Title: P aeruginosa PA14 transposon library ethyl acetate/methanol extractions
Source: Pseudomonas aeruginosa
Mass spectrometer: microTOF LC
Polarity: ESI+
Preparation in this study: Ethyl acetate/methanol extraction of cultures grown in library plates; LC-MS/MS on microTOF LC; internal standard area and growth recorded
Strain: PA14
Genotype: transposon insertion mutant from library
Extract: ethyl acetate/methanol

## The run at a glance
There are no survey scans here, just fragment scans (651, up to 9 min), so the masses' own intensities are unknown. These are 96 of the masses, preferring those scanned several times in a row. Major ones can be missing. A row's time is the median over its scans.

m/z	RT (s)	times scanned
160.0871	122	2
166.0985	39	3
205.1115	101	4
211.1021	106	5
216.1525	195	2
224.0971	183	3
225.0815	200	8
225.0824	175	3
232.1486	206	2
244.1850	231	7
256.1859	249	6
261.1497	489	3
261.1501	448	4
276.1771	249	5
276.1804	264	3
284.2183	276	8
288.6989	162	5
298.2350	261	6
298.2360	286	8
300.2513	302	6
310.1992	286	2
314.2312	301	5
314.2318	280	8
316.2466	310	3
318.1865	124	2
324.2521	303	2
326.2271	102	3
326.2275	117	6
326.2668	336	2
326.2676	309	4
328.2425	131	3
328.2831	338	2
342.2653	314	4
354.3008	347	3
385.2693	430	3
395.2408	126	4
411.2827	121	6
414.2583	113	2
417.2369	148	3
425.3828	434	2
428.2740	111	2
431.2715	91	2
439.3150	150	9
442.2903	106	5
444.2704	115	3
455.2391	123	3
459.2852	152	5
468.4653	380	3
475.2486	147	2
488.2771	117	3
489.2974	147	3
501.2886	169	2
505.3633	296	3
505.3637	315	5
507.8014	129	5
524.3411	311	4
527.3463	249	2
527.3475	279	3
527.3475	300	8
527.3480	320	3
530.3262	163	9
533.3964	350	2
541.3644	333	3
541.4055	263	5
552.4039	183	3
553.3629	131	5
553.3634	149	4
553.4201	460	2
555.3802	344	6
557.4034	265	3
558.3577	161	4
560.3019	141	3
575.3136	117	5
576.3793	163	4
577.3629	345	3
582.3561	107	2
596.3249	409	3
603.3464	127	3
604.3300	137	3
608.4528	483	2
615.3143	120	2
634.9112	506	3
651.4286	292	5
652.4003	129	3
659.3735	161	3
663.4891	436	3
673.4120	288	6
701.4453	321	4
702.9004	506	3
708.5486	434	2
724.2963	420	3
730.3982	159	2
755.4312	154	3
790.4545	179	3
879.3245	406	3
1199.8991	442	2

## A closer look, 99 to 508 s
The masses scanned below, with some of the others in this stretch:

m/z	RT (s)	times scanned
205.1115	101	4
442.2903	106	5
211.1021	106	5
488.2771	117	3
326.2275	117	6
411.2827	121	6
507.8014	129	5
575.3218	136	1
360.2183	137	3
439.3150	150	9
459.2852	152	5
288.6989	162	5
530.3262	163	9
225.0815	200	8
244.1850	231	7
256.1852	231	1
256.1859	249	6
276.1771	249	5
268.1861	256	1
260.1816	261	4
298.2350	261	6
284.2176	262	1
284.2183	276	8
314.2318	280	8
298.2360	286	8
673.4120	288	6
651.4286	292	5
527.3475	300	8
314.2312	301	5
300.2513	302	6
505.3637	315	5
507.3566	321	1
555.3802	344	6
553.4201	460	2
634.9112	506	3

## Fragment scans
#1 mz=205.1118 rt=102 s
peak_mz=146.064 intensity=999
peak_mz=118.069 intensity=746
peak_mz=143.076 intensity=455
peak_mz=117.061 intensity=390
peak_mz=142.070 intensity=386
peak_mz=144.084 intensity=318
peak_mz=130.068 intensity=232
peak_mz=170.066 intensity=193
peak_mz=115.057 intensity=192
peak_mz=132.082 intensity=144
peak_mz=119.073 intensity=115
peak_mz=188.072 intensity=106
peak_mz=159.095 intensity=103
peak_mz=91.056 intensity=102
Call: Likely calcium adduct ion: CaC6H19N3O2+.

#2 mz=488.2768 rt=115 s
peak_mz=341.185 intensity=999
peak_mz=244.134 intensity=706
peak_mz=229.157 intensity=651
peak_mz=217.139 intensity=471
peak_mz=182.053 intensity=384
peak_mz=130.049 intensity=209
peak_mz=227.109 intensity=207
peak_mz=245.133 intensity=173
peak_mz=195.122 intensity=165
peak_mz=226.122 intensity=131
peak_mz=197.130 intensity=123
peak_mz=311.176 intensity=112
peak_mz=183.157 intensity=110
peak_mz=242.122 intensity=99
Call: Ion formula probably C21H38N5O8+. This spectrum alone may not be enough to confirm it.
Assigned peaks: 195.122 C8H19O5+; 226.122 C15H16NO+; 227.109 C15H15O2+; 244.134 C15H18NO2+; 311.176 C19H23N2O2+

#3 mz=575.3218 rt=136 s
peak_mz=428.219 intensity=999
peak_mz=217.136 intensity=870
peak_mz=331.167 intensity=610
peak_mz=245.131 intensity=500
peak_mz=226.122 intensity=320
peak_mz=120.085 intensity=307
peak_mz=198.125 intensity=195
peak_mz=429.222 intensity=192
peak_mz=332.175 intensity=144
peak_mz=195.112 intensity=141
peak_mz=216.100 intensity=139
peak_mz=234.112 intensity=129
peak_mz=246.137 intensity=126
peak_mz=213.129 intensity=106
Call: Ion formula probably C26H44N6NaO7+. This ion alone may not settle the call.

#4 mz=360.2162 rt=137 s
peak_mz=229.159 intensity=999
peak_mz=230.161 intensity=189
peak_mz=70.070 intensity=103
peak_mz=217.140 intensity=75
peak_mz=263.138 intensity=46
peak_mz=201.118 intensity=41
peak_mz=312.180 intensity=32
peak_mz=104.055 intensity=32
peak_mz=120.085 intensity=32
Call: Ion formula probably C21H30NO4+. This scan alone may not settle the call.
Assigned peaks: 229.159 C16H21O+

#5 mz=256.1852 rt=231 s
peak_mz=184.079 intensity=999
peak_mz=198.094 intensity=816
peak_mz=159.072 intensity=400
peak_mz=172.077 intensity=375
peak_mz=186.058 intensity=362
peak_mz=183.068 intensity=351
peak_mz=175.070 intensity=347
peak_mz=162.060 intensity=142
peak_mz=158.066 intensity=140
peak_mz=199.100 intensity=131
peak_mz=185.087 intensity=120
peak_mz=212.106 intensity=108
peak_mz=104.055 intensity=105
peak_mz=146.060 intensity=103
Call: Likely calcium adduct ion: CaC12H28N2O+.

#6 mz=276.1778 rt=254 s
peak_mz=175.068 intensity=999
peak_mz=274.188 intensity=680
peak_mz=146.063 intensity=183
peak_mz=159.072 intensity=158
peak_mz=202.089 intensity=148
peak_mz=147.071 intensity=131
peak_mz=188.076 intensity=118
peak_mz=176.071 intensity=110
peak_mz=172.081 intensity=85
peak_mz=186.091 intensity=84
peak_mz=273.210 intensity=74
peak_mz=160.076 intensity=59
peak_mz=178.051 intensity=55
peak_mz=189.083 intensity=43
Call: Likely calcium adduct ion: CaC16H28O+.

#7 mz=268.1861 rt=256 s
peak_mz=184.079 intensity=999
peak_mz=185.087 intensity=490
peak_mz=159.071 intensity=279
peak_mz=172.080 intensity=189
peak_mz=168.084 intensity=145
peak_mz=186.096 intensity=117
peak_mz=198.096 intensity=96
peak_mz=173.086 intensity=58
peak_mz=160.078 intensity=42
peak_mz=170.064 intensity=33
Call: Likely calcium adduct ion: CaC13H28N2O+.

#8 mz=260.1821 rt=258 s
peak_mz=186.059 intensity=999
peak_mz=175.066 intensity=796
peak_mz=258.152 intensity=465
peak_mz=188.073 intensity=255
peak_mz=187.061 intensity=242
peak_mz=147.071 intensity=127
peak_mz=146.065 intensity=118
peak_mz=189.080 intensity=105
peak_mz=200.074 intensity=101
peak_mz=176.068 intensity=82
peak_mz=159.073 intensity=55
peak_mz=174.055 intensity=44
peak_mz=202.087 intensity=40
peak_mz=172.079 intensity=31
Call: Likely calcium adduct ion: CaC11H28N2O2+.

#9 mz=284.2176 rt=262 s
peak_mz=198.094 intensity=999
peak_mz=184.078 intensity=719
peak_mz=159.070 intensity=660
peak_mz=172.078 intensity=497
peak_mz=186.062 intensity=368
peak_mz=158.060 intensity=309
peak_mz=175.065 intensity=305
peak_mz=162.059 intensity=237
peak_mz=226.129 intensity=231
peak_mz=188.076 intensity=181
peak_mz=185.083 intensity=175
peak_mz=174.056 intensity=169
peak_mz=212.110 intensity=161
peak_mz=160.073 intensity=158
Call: Likely calcium adduct ion: CaC14H32N2O+.

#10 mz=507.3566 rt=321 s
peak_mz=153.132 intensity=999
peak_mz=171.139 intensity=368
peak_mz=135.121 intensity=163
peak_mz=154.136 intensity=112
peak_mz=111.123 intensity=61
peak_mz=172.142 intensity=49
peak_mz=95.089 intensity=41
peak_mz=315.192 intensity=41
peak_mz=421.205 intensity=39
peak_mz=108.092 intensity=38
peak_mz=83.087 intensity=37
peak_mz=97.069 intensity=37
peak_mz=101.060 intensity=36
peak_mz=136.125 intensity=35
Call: Ion formula probably C26H51O9+. Some main peaks are unassigned, so the spectrum may be mixed.

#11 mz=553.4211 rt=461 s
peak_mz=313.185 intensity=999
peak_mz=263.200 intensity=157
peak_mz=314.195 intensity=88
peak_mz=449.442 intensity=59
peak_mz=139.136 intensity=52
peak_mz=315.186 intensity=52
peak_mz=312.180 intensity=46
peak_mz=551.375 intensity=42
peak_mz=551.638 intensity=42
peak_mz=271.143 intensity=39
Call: Ion formula probably C34H58NaO4+. This scan alone may not settle the call. Some main peaks are unassigned, so the spectrum may be mixed.

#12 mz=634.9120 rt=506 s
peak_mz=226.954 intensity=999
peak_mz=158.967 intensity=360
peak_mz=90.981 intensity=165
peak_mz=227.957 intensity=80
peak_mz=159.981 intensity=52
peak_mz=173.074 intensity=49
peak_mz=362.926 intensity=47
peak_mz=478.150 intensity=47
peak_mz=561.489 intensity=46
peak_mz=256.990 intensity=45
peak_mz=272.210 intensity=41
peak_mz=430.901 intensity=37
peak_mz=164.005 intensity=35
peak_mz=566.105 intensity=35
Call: Likely inorganic or metal-containing ion.

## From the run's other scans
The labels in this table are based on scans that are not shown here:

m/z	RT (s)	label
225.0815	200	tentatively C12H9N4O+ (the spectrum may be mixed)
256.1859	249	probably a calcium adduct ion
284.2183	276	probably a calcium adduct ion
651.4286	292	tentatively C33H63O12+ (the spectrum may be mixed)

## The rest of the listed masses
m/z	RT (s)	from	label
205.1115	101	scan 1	probably a calcium adduct ion
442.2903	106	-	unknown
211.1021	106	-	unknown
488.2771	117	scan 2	tentatively C21H38N5O8+
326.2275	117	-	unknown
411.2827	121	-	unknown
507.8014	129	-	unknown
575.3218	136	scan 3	tentatively C26H44N6NaO7+
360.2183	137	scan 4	tentatively C21H30NO4+
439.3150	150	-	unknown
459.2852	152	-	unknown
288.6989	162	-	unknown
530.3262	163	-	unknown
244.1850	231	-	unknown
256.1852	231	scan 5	probably a calcium adduct ion
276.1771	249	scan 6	probably a calcium adduct ion
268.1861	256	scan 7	probably a calcium adduct ion
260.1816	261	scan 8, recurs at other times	probably a calcium adduct ion (perhaps background, or a peak's tail)
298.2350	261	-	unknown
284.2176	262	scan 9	probably a calcium adduct ion
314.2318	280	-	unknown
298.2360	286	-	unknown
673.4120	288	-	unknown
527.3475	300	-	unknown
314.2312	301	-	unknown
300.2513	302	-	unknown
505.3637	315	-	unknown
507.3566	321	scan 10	tentatively C26H51O9+ (the spectrum may be mixed)
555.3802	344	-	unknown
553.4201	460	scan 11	tentatively C34H58NaO4+ (the spectrum may be mixed)
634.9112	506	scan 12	probably an inorganic or metal-containing ion